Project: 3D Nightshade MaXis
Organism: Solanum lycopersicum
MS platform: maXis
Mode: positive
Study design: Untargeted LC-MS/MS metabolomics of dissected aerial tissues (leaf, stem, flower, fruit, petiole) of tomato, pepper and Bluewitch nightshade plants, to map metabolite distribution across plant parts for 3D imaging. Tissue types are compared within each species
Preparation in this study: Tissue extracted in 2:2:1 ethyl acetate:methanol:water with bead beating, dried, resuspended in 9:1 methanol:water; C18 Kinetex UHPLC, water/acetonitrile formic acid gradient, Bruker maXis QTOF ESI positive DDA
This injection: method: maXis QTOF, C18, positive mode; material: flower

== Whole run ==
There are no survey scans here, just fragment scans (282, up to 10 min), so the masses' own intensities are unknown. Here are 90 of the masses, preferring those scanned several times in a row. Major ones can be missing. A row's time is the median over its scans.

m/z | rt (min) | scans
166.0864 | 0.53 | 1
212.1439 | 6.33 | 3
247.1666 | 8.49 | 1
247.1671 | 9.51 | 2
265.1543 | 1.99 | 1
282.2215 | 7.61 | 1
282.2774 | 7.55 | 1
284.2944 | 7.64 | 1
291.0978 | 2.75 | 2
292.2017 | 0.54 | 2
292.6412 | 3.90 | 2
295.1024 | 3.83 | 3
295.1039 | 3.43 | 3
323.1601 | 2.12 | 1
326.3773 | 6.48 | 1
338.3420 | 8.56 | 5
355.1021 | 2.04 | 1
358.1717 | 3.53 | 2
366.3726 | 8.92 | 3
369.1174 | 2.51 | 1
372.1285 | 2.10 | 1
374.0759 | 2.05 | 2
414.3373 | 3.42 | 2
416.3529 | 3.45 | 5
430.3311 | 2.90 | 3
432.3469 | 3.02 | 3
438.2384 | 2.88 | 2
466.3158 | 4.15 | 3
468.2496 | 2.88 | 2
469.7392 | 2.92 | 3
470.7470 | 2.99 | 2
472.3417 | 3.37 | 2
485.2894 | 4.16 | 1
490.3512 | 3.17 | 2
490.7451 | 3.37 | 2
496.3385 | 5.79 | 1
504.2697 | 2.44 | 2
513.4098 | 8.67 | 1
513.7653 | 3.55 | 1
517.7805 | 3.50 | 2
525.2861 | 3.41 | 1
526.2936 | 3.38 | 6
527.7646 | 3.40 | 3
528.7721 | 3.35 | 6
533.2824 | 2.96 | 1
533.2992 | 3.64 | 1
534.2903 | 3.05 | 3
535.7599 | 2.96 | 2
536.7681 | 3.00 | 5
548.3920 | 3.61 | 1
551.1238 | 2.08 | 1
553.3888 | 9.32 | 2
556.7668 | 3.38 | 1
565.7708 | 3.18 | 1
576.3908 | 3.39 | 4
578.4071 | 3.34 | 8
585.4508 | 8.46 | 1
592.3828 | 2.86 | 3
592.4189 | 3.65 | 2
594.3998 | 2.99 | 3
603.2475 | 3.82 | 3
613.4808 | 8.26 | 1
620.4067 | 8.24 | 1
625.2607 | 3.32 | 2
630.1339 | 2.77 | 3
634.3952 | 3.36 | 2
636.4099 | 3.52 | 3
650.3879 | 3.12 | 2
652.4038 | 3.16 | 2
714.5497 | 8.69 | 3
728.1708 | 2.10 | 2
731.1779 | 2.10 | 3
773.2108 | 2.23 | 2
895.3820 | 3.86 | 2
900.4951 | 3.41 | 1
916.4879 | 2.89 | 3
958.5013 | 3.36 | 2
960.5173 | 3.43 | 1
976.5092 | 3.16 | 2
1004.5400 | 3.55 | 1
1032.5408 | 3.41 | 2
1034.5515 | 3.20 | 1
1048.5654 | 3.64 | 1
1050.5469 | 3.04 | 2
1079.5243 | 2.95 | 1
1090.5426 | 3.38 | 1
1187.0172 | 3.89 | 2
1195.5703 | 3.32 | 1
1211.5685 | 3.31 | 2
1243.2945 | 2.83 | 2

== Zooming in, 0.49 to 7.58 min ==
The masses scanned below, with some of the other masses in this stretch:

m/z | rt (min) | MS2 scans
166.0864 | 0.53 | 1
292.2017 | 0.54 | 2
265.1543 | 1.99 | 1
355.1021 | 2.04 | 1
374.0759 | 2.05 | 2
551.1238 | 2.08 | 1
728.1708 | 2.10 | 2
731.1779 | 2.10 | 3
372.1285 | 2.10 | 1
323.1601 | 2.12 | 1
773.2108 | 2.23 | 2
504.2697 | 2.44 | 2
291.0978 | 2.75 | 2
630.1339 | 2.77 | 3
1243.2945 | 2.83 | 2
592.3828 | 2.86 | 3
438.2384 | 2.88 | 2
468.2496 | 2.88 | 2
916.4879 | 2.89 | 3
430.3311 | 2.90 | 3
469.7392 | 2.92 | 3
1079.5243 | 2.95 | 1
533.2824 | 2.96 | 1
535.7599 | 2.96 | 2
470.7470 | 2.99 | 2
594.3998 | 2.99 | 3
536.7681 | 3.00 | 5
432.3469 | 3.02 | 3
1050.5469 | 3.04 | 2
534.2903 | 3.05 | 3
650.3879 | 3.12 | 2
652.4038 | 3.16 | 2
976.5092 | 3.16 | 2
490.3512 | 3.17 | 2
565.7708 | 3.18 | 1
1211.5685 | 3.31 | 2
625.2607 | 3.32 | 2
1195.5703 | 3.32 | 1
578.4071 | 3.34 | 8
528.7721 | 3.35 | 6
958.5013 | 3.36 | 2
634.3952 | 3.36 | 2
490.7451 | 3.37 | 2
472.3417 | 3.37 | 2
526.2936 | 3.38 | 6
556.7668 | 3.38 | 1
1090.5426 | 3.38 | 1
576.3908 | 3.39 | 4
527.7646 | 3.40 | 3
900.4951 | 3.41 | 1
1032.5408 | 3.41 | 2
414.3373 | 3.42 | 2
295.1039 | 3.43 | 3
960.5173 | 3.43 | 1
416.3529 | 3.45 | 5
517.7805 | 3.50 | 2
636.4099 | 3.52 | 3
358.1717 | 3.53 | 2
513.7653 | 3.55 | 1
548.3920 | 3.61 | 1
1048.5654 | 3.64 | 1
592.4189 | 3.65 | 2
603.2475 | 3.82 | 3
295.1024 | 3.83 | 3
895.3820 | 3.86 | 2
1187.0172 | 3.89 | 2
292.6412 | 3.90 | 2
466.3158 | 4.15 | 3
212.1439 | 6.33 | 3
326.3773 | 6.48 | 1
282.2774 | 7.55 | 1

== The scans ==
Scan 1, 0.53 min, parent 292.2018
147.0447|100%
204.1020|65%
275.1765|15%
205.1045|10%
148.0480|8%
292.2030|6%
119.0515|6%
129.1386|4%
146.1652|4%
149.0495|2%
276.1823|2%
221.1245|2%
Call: C16H26N3O2+; most likely C16H25N3O2 as [M+H]+. No structure assigned. Confidence 0.93.
Peaks: 147.0447 C9H7O2+ | 204.1020 C12H14NO2+ | 275.1765 C16H23N2O2+ | 292.2030 C16H26N3O2+ (precursor)
Chance of each structure for C16H25N3O2 [M+H]+: p-Coumaroyl spermidine, NCCCNCCCCNC(=O)C=Cc1ccc(O)cc1 18% | NCCCCNCCCNC(=O)C=Cc1ccc(O)cc1 (in silico) 16% | other 66%

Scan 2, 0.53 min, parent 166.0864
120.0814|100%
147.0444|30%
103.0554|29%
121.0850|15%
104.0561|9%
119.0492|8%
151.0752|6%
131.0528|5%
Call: Likely Phenylalanine, NC(Cc1ccccc1)C(=O)O (C9H11NO2, [M+H]+). Confidence 0.88. Likely class: Carboxylic acids and derivatives.
Peaks: 103.0554 C8H7+ | 119.0492 C8H7O+ | 120.0814 C8H10N+ phenylalanine immonium
Chance of each structure for C9H11NO2 [M+H]+: Phenylalanine, NC(Cc1ccccc1)C(=O)O 88% | other 12%

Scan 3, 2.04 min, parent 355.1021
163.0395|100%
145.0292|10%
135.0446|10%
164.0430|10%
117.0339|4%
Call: [M+H]+, C16H18O9, O=C(C=Cc1ccc(O)c(O)c1)OC1CC(O)(C(=O)O)CC(O)C1O, Chlorogenic Acid [level 2] Could also be Cryptochlorogenic acid (O=C(C=Cc1ccc(O)c(O)c1)OC1C(O)CC(O)(C(=O)O)CC1O).
Peaks: 117.0339 C8H5O+ | 135.0446 C8H7O2+ | 145.0292 C9H5O2+ | 163.0395 C9H7O3+

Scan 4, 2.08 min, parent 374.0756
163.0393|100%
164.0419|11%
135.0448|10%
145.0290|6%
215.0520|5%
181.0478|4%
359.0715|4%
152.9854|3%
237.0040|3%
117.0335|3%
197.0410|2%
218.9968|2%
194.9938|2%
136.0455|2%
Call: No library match. No formula scored well.

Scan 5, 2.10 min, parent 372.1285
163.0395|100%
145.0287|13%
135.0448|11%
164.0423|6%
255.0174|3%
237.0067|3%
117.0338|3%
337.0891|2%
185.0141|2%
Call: Comes out with scan 3, and together they fit one molecule, C16H18O9, as [M+H]+ there and [M+NH4]+ here. That would make the ion C16H22NO9+.
Peaks: 135.0448 C8H7O2+ | 145.0287 C9H5O2+ | 163.0395 C9H7O3+
Chance of each structure for C16H18O9 [M+NH4]+: Chlorogenic Acid, O=C(C=Cc1ccc(O)c(O)c1)OC1CC(O)(C(=O)O)CC(O)C1O 10% | other 90%

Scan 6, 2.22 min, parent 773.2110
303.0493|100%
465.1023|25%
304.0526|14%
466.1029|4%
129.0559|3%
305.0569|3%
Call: Tentatively CC1OC(OCC2OC(Oc3cc(O)c4c(=O)c(OC5OC(CO)C(O)C(O)C5O)c(-c5ccc(O)c(O)c5)oc4c3)C(O)C(O)C2O)C(O)C(O)C1O or a related isomer (C33H40O21, [M+H]+). Confidence 0.53. Likely class: Flavonoids.
Peaks: 303.0493 C15H11O7+ | 465.1023 C21H21O12+

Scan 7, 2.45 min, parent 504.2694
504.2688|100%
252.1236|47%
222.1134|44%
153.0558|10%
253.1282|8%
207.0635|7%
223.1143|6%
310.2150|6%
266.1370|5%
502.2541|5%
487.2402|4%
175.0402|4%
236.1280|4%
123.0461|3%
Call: C26H38N3O7+; most likely C26H37N3O7 as [M+H]+. No structure assigned. Confidence 0.99. Likely class: Phenols.
Peaks: 123.0461 C7H7O2+ | 153.0558 C8H9O3+ | 175.0402 C10H7O3+ | 207.0635 C6H11N2O6+ | 222.1134 C12H16NO3+ | 236.1280 C13H18NO3+ | 252.1236 C13H18NO4+ | 266.1370 C9H20N3O6+ | 504.2688 C26H38N3O7+ (precursor)
Chance of each structure for C26H37N3O7 [M+H]+: COc1cc(CCC(=O)NCCCCNCCCNC(=O)CCc2ccc(O)c(O)c2)cc(O)c1O (in silico) 8% | COc1c(O)ccc(CCC(=O)NCCCCNCCCNC(=O)CCc2ccc(O)c(O)c2)c1O (in silico) 3% | COc1cc(CCC(=O)NCCCNCCCCNC(=O)CCc2ccc(O)c(O)c2)cc(O)c1O (in silico) 3% | other 86%

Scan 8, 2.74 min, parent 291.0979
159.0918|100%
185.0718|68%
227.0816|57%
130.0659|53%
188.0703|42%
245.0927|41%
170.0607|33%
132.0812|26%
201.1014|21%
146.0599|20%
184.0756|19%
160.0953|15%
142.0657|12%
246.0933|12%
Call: Tentatively Malonyltryptophan, O=C(O)CC(=O)NC(Cc1c[nH]c2ccccc12)C(=O)O (C14H14N2O5, [M+H]+). Confidence 0.67.
Peaks: 130.0659 C9H8N+ | 132.0812 C9H10N+ | 142.0657 C10H8N+ | 146.0599 C9H8NO+ | 159.0918 C10H11N2+ | 170.0607 C11H8NO+ | 184.0756 C12H10NO+ | 185.0718 C11H9N2O+ | 188.0703 C11H10NO2+ | 201.1014 C12H13N2O+ | 227.0816 C13H11N2O2+ | 245.0927 C13H13N2O3+
Chance of each structure for C14H14N2O5 [M+H]+: Malonyltryptophan, O=C(O)CC(=O)NC(Cc1c[nH]c2ccccc12)C(=O)O 67% | other 33%

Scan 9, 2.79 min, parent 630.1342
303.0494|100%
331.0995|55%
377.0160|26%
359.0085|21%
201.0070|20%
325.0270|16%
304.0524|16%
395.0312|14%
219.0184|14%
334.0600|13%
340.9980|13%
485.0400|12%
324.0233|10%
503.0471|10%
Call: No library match. Candidate ion formulas, none certain: C25H28NO18+ 0.17.

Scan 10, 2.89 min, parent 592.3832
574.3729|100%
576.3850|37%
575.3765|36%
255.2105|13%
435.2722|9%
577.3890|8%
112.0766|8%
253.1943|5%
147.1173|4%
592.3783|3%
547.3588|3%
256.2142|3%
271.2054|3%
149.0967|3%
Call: Best ion formula, uncertain: C33H54NO8+. Confidence 0.67.
Peaks: 112.0766 C6H10NO+ | 253.1943 C19H25+ | 255.2105 C19H27+ | 435.2722 C25H39O6+ | 574.3729 C33H52NO7+

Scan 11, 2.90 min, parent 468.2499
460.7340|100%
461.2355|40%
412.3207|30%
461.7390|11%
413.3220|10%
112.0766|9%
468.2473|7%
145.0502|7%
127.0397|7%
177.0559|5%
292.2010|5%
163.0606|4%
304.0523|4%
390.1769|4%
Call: Composition C26H34N3O5+; not identified further. This scan alone may not settle the call. Some main peaks are unassigned, so the spectrum may be mixed.

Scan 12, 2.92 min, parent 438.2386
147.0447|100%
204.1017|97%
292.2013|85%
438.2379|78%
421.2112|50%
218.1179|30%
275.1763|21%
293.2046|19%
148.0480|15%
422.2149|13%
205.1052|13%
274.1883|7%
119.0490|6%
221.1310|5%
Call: Composition C25H32N3O4+; not identified further. Confidence 1.00.
Peaks: 119.0490 C8H7O+ | 147.0447 C9H7O2+ | 204.1017 C12H14NO2+ | 218.1179 C13H16NO2+ | 221.1310 C12H17N2O2+ | 275.1763 C16H23N2O2+ | 292.2013 C16H26N3O2+ | 421.2112 C25H29N2O4+ | 438.2379 C25H32N3O4+ (precursor)

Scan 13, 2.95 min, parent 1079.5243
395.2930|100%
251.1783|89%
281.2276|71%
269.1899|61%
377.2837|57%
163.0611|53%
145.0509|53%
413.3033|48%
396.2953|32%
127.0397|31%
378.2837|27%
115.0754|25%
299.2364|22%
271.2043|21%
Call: Composition C51H83O24+; not identified further. Confidence 0.92.
Peaks: 115.0754 C6H11O2+ | 127.0397 C6H7O3+ | 145.0509 C6H9O4+ | 163.0611 C6H11O5+ | 251.1783 C19H23+ | 269.1899 C19H25O+ | 271.2043 C19H27O+ | 281.2276 C21H29+ | 299.2364 C21H31O+ | 377.2837 C27H37O+ | 395.2930 C27H39O2+ | 413.3033 C27H41O3+

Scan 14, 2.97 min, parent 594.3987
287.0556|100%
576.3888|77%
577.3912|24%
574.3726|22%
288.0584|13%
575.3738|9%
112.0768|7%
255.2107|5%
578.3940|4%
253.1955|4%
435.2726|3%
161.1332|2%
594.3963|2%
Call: Best ion formula, uncertain: C33H56NO8+. Confidence 0.85. Likely class: Steroids and steroid derivatives.
Peaks: 112.0768 C6H10NO+ | 255.2107 C19H27+ | 287.0556 C15H11O6+ | 576.3888 C33H54NO7+ | 594.3963 C33H56NO8+ (precursor)

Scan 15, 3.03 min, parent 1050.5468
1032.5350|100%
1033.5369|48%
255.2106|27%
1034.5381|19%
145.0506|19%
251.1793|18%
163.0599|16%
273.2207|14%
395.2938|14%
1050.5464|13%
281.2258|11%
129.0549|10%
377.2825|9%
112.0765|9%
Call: C50H84NO22+; most likely C50H83NO22 as [M+H]+. No structure assigned. Confidence 0.76.
Peaks: 112.0765 C6H10NO+ | 129.0549 C6H9O3+ | 145.0506 C6H9O4+ | 163.0599 C6H11O5+ | 251.1793 C19H23+ | 255.2106 C19H27+ | 273.2207 C19H29O+ | 281.2258 C21H29+ | 377.2825 C27H37O+ | 395.2938 C27H39O2+ | 1032.5350 C50H82NO21+ | 1050.5464 C50H84NO22+ (precursor)
Chance of each structure for C50H83NO22 [M+H]+: Lycoperoside H, CC1CNC2C(C)C3C(CC4C5CCC6CC(OC7OC(CO)C(OC8OC(CO)C(O)C(OC9OCC(O)C(O)C9O)C8OC8OC(CO)C(O)C(O)C8O)C(O)C7O)CCC6(C)C5CCC43C)OC2(O)C1 10% | CC1CNC2(OC3CC4C5CCC6CC(OC7OC(CO)C(OC8OC(CO)C(O)C(OC9OCC(O)C(O)C9O)C8OC8OC(CO)C(O)C(O)C8O)C(O)C7O)CCC6(C)C5CCC4(C)C3C2C)C(O)C1 (in silico) 8% | CC1CCC2(CC3OC4C5CCC6CC(OC7OC(CO)C(OC8C(CO)OC(O)C(OOC9OC(CO)C(O)C(O)C9O)C8OC8CC(O)C(O)C(O)O8)C(O)C7O)CCC6(C)C5CCC4(C)C3C2C)NC1 4% | other 78%

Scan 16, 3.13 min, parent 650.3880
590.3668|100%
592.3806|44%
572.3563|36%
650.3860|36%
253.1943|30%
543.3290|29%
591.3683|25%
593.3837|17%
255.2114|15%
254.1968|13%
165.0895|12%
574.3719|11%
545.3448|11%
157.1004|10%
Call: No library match. No formula scored well. Losses from the precursor: C2H4O2 to 590.3668.

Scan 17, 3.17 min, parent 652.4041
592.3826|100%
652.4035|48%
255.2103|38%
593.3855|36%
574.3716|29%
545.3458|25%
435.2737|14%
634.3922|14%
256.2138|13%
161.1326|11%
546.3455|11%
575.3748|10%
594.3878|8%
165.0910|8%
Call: C35H58NO10+; most likely C35H57NO10 as [M+H]+. No structure assigned. Confidence 0.86.
Peaks: 161.1326 C12H17+ | 165.0910 C10H13O2+ | 255.2103 C19H27+ | 435.2737 C25H39O6+ | 545.3458 C32H49O7+ | 546.3455 C31H48NO7+ | 574.3716 C33H52NO7+ | 592.3826 C33H54NO8+ | 634.3922 C35H56NO9+ | 652.4035 C35H58NO10+ (precursor)
Chance of each structure for C35H57NO10 [M+H]+: CC(=O)OC1CC(CO)CNC12OC1CC3C4CCC5CC(OC6OC(CO)C(O)C(O)C6O)CCC5(C)C4CCC3(C)C1C2C (in silico) 21% | other 79%

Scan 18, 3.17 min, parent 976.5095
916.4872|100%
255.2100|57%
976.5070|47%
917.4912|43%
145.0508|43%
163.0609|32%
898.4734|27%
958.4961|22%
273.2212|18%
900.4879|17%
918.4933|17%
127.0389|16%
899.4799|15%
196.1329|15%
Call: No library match. No formula scored well. Losses from the precursor: C2H4O2 to 916.4872, C6H6 to 898.4734.

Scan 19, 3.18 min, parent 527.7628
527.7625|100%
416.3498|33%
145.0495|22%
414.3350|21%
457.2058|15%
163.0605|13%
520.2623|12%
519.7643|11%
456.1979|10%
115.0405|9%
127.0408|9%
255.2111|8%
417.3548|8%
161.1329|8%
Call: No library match. No formula scored well.

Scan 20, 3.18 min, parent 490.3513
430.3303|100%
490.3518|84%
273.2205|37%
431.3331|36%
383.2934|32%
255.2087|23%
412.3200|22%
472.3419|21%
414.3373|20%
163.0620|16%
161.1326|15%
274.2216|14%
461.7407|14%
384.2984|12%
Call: C29H48NO5+; most likely C29H47NO5 as [M+H]+. No structure assigned. Confidence 0.89.
Peaks: 161.1326 C12H17+ | 163.0620 C6H11O5+ | 273.2205 C19H29O+ | 383.2934 C26H39O2+ | 414.3373 C27H44NO2+ | 430.3303 C27H44NO3+ | 472.3419 C29H46NO4+ | 490.3518 C29H48NO5+ (precursor)
Chance of each structure for C29H47NO5 [M+H]+: CC(=O)OC1CC(CO)CNC12OC1CC3C4CCC5CC(O)CCC5(C)C4CCC3(C)C1C2C (in silico) 15% | CC(=O)OC1CCC2(C)C(CCC3C2CCC2(C)C3CC3OC4(NCC(CO)CC4O)C(C)C32)C1 (in silico) 3% | other 82%

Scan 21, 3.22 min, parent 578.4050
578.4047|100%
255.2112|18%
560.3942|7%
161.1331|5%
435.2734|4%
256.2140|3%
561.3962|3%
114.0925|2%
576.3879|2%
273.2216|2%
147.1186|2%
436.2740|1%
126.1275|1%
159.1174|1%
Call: Composition C33H56NO7+; not identified further. Confidence 1.00. Likely class: Steroids and steroid derivatives.
Peaks: 114.0925 C6H12NO+ | 126.1275 C8H16N+ | 147.1186 C11H15+ | 159.1174 C12H15+ | 161.1331 C12H17+ | 255.2112 C19H27+ | 273.2216 C19H29O+ | 435.2734 C25H39O6+ | 560.3942 C33H54NO6+ | 578.4047 C33H56NO7+ (precursor)

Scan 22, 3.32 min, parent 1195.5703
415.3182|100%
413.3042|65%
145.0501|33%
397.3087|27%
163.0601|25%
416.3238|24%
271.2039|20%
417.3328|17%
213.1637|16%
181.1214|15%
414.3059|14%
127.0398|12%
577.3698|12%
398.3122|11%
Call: Tentatively CC(CCC1(O)OC2CC3C4CC=C5CC(OC6OC(CO)C(OC7OC(CO)C(O)C(OC8OCC(O)C(O)C8O)C7OC7OC(CO)C(O)C(O)C7O)C(O)C6O)CCC5(C)C4CCC3(C)C2C1C)COC1OC(CO)C(O)C(O)C1O or a related isomer (C56H92O28, [M+H-H2O]+). Confidence 0.51. Likely class: Steroids and steroid derivatives.
Peaks: 127.0398 C6H7O3+ | 145.0501 C6H9O4+ | 163.0601 C6H11O5+ | 181.1214 C11H17O2+ | 213.1637 C16H21+ | 271.2039 C19H27O+ | 397.3087 C27H41O2+ | 413.3042 C27H41O3+ | 415.3182 C27H43O3+

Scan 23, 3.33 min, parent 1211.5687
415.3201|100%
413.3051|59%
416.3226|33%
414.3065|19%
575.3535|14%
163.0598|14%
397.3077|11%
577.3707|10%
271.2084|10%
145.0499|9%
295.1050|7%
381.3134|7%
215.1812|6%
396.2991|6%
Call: Composition C56H91O28+; not identified further. Confidence 0.96.
Peaks: 145.0499 C6H9O4+ | 163.0598 C6H11O5+ | 215.1812 C16H23+ | 271.2084 C19H27O+ | 295.1050 C11H19O9+ | 381.3134 C27H41O+ | 397.3077 C27H41O2+ | 413.3051 C27H41O3+ | 415.3201 C27H43O3+

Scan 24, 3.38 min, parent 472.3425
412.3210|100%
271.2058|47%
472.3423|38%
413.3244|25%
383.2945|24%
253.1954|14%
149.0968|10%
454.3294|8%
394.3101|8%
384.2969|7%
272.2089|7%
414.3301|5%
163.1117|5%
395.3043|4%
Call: Composition C29H46NO4+; not identified further. Confidence 0.99.
Peaks: 149.0968 C10H13O+ | 163.1117 C11H15O+ | 253.1954 C19H25+ | 271.2058 C19H27O+ | 383.2945 C26H39O2+ | 394.3101 C27H40NO+ | 412.3210 C27H42NO2+ | 454.3294 C29H44NO3+ | 472.3423 C29H46NO4+ (precursor)

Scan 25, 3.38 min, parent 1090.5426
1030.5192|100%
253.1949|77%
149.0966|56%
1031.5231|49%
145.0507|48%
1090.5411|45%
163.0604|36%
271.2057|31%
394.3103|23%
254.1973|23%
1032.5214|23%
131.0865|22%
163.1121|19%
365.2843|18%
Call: C52H84NO23+; most likely C52H83NO23 as [M+H]+. No structure assigned. Confidence 0.93.
Peaks: 131.0865 C10H11+ | 145.0507 C6H9O4+ | 149.0966 C10H13O+ | 163.0604 C6H11O5+ | 163.1121 C11H15O+ | 253.1949 C19H25+ | 271.2057 C19H27O+ | 365.2843 C26H37O+ | 394.3103 C27H40NO+ | 1030.5192 C50H80NO21+ | 1090.5411 C52H84NO23+ (precursor)
Chance of each structure for C52H83NO23 [M+H]+: CC(=O)OC1CC(C)CNC12OC1CC3C4CC=C5CC(OC6OC(CO)C(OC7OC(CO)C(O)C(OC8OCC(O)C(O)C8O)C7OC7OC(CO)C(O)C(O)C7O)C(O)C6O)CCC5(C)C4CCC3(C)C1C2C (in silico) 21% | other 79%

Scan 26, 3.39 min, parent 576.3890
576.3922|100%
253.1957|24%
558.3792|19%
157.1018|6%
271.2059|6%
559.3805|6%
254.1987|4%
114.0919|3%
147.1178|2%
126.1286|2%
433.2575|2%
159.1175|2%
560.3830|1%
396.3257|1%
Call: Tentatively 3beta-{O-glucopyranosyloxy}-22alphaN-spirosol-5-ene, CC1CCC2(NC1)OC1CC3C4CC=C5CC(OC6OC(CO)C(O)C(O)C6O)CCC5(C)C4CCC3(C)C1C2C or a related isomer (C33H53NO7, [M+H]+). Confidence 0.51.
Peaks: 114.0919 C6H12NO+ | 126.1286 C8H16N+ | 147.1178 C11H15+ | 157.1018 C12H13+ | 159.1175 C12H15+ | 253.1957 C19H25+ | 271.2059 C19H27O+ | 396.3257 C27H42NO+ | 433.2575 C25H37O6+ | 558.3792 C33H52NO6+ | 576.3922 C33H54NO7+ (precursor)

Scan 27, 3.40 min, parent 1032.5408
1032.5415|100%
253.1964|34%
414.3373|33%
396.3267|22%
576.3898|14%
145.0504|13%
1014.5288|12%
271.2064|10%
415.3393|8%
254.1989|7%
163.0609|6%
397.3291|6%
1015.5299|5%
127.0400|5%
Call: [M+H]+ of C50H81NO21; probably Dehydrotomatine, CC1CCC2(NC1)OC1CC3C4CC=C5CC(OC6OC(CO)C(OC7OC(CO)C(O)C(OC8OCC(O)C(O)C8O)C7OC7OC(CO)C(O)C(O)C7O)C(O)C6O)CCC5(C)C4CCC3(C)C1C2C or a near isomer. Confidence 0.76. Likely class: Steroids and steroid derivatives.
Peaks: 127.0400 C6H7O3+ | 145.0504 C6H9O4+ | 163.0609 C6H11O5+ | 253.1964 C19H25+ | 271.2064 C19H27O+ | 396.3267 C27H42NO+ | 414.3373 C27H44NO2+ | 576.3898 C33H54NO7+ | 1014.5288 C50H80NO20+ | 1032.5415 C50H82NO21+ (precursor)
Chance of each structure for C50H81NO21 [M+H]+: Dehydrotomatine, CC1CCC2(NC1)OC1CC3C4CC=C5CC(OC6OC(CO)C(OC7OC(CO)C(O)C(OC8OCC(O)C(O)C8O)C7OC7OC(CO)C(O)C(O)C7O)C(O)C6O)CCC5(C)C4CCC3(C)C1C2C 44% | other 56%

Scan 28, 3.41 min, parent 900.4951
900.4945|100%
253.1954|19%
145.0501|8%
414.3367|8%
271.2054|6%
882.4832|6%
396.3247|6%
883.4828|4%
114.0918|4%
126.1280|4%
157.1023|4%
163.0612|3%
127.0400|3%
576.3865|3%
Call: C45H74NO17+; most likely C45H73NO17 as [M+H]+. No structure assigned. Confidence 0.98.
Peaks: 114.0918 C6H12NO+ | 126.1280 C8H16N+ | 127.0400 C6H7O3+ | 145.0501 C6H9O4+ | 157.1023 C12H13+ | 163.0612 C6H11O5+ | 253.1954 C19H25+ | 271.2054 C19H27O+ | 414.3367 C27H44NO2+ | 576.3865 C33H54NO7+ | 882.4832 C45H72NO16+ | 900.4945 C45H74NO17+ (precursor)
Chance of each structure for C45H73NO17 [M+H]+: CC1CCC2(NC1)OC1CC3C4CC=C5CC(OC6OC(CO)C(OC7OC(CO)C(O)C(O)C7OC7OC(CO)C(O)C(O)C7O)C(O)C6O)CCC5(C)C4CCC3(C)C1C2C (in silico) 8% | CC1CCC2(NC1)OC1CC3C4CC=C5CC(OC6OC(CO)C(O)C(OC7OC(CO)C(O)C(O)C7O)C6OC6OC(CO)C(O)C(O)C6O)CCC5(C)C4CCC3(C)C1C2C (in silico) 6% | CC1CCC2(NC1)OC1CC3C4CC=C5CC(OC6OC(CO)C(O)C(OC7OC(CO)C(O)C(O)C7O)C6OC6OC(C)C(O)C(O)C6(O)O)CCC5(C)C4CCC3(C)C1C2C 3% | other 83%

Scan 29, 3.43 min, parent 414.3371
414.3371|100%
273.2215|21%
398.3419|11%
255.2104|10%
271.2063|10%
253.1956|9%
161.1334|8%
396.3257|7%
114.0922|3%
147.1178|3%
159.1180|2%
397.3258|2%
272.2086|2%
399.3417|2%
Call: Composition C27H44NO2+; not identified further. Possibly formed in the source. Confidence 1.00.
Peaks: 114.0922 C6H12NO+ | 147.1178 C11H15+ | 159.1180 C12H15+ | 161.1334 C12H17+ | 253.1956 C19H25+ | 255.2104 C19H27+ | 271.2063 C19H27O+ | 273.2215 C19H29O+ | 396.3257 C27H42NO+ | 414.3371 C27H44NO2+ (precursor)

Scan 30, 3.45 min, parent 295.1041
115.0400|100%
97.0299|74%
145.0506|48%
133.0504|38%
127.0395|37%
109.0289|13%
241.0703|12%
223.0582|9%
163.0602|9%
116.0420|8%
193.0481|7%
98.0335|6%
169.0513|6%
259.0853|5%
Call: C11H19O9+; most likely C11H18O9 as [M+H]+. No structure assigned. Confidence 0.82.
Peaks: 97.0299 C5H5O2+ | 109.0289 C6H5O2+ | 115.0400 C5H7O3+ | 127.0395 C6H7O3+ | 133.0504 C5H9O4+ | 145.0506 C6H9O4+ | 163.0602 C6H11O5+ | 169.0513 C8H9O4+ | 241.0703 C11H13O6+
Chance of each structure for C11H20O10 [M+H-H2O]+: Vicianose, OC1COC(OCC2OC(O)C(O)C(O)C2O)C(O)C1O 12% | other 88%

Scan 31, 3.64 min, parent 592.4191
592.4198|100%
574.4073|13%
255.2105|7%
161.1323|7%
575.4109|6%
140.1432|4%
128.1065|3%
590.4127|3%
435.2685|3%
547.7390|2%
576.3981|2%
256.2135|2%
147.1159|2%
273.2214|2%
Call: C34H58NO7+; most likely C34H57NO7 as [M+H]+. No structure assigned. Confidence 0.91. Likely class: Steroids and steroid derivatives.
Peaks: 128.1065 C7H14NO+ | 140.1432 C9H18N+ | 147.1159 C11H15+ | 161.1323 C12H17+ | 255.2105 C19H27+ | 273.2214 C19H29O+ | 574.4073 C34H56NO6+
Chance of each structure for C34H57NO7 [M+H]+: CC1CCC2(OC3CC4C5CCC6CC(OC7OC(CO)C(O)C(O)C7O)CCC6(C)C5CCC4(C)C3C2C)N(C)C1 (in silico) 18% | other 82%

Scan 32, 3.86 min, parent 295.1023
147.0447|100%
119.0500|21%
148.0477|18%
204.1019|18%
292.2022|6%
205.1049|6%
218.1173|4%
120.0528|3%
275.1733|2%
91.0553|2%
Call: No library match. Candidate ion formulas, none certain: C12H15N4O5+ 0.11.

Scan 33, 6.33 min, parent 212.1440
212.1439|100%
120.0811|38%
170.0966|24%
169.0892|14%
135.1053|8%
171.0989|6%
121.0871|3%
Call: Tentatively N-phenyl-4-propan-2-ylaniline, CC(C)c1ccc(Nc2ccccc2)cc1 (C15H17N, [M+H]+). Confidence 0.56.
Peaks: 120.0811 C8H10N+ | 170.0966 C12H12N+ | 212.1439 C15H18N+ (precursor)
Chance of each structure for C15H17N [M+H]+: N-phenyl-4-propan-2-ylaniline, CC(C)c1ccc(Nc2ccccc2)cc1 56% | other 44%

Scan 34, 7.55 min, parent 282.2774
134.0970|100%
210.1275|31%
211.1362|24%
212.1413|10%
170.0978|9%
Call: Best ion formula, uncertain: C18H36NO+.

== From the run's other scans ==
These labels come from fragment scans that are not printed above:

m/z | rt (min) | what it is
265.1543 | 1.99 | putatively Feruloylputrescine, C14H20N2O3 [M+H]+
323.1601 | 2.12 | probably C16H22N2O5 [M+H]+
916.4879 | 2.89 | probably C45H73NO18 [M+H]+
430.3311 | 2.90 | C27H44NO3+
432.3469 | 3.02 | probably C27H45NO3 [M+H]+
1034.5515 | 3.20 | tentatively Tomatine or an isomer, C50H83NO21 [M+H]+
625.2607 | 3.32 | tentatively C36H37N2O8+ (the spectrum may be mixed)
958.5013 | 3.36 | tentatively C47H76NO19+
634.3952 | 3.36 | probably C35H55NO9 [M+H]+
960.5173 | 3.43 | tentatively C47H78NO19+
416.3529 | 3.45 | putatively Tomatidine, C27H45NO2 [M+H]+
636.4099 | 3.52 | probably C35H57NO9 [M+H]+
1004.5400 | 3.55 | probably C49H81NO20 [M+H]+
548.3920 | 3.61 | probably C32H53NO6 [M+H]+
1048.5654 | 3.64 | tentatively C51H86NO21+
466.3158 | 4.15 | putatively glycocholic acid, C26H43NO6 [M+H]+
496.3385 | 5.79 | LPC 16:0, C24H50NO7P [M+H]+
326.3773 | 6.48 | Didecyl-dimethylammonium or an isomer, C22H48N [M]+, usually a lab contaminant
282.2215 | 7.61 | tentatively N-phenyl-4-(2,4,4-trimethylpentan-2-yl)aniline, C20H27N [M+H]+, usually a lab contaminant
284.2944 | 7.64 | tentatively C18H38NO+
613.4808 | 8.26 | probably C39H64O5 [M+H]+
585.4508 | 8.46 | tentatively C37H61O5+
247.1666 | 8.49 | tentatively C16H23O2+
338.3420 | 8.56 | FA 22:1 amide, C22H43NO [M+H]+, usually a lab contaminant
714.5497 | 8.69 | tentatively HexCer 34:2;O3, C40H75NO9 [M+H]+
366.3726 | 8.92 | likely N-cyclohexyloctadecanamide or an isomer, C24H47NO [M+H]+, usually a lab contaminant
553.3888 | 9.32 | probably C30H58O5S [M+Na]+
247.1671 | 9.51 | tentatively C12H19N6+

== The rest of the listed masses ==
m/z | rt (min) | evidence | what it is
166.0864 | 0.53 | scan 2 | likely Phenylalanine, C9H11NO2 [M+H]+
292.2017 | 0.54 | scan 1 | probably C16H25N3O2 [M+H]+
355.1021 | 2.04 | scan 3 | putatively Chlorogenic Acid or an isomer, C16H18O9 [M+H]+
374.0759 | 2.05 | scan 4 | unknown
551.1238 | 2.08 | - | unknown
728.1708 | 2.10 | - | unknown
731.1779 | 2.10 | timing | probably [2M+Na]+ of the molecule that gives 355.1021 (putatively Chlorogenic Acid or an isomer)
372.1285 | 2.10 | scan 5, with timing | probably [M+NH4]+ of the molecule that gives 355.1021 (putatively Chlorogenic Acid or an isomer)
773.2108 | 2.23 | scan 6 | tentatively CC1OC(OCC2OC(Oc3cc(O)c4c(=O)c(OC5OC(CO)C(O)C(O)C5O)c(-c5ccc(O)c(O)c5)oc4c3)C(O)C(O)C2O)C(O)C(O)C1O or an isomer, C33H40O21 [M+H]+
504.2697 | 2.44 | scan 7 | probably C26H37N3O7 [M+H]+
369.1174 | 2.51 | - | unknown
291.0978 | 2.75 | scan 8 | tentatively Malonyltryptophan, C14H14N2O5 [M+H]+
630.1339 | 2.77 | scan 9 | unknown
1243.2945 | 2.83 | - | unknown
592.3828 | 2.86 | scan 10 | tentatively C33H54NO8+
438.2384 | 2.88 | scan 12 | C25H32N3O4+
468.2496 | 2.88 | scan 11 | probably C26H34N3O5+ (the spectrum may be mixed)
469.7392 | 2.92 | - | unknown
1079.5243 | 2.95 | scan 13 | C51H83O24+
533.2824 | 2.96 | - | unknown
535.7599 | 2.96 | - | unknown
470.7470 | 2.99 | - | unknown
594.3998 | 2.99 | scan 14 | tentatively C33H56NO8+
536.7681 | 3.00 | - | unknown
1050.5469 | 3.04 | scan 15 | probably C50H83NO22 [M+H]+
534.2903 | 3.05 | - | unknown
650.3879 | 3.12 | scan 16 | unknown
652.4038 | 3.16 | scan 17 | probably C35H57NO10 [M+H]+
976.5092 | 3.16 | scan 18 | unknown
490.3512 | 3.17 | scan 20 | probably C29H47NO5 [M+H]+
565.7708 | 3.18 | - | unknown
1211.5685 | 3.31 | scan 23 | C56H91O28+
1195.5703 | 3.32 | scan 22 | tentatively CC(CCC1(O)OC2CC3C4CC=C5CC(OC6OC(CO)C(OC7OC(CO)C(O)C(OC8OCC(O)C(O)C8O)C7OC7OC(CO)C(O)C(O)C7O)C(O)C6O)CCC5(C)C4CCC3(C)C2C1C)COC1OC(CO)C(O)C(O)C1O or an isomer, C56H92O28 [M+H-H2O]+
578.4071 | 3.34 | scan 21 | C33H56NO7+
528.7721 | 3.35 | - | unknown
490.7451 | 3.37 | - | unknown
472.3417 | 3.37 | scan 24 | C29H46NO4+
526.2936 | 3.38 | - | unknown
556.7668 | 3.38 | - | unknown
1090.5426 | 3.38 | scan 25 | probably C52H83NO23 [M+H]+
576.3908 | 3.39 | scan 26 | tentatively 3beta-{O-glucopyranosyloxy}-22alphaN-spirosol-5-ene or an isomer, C33H53NO7 [M+H]+
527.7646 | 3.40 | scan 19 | unknown
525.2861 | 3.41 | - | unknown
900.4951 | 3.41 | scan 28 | probably C45H73NO17 [M+H]+
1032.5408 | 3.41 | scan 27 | likely Dehydrotomatine or an isomer, C50H81NO21 [M+H]+
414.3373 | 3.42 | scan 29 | C27H44NO2+
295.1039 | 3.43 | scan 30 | probably C11H18O9 [M+H]+
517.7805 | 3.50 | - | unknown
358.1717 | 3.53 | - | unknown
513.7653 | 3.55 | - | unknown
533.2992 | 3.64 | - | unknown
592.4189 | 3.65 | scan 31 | probably C34H57NO7 [M+H]+
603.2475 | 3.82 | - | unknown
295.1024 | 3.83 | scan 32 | unknown
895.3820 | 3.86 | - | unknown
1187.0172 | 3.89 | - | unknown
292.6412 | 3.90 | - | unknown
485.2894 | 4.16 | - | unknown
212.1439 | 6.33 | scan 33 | tentatively N-phenyl-4-propan-2-ylaniline, C15H17N [M+H]+, usually a lab contaminant
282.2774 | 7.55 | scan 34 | tentatively C18H36NO+
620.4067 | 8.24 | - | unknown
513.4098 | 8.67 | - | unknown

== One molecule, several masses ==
- At 2.04 min, 3 masses probably come from one molecule, putatively Chlorogenic Acid or an isomer (C16H18O9): 355.1021 [M+H]+, 372.1285 [M+NH4]+ and 731.1779 [2M+Na]+.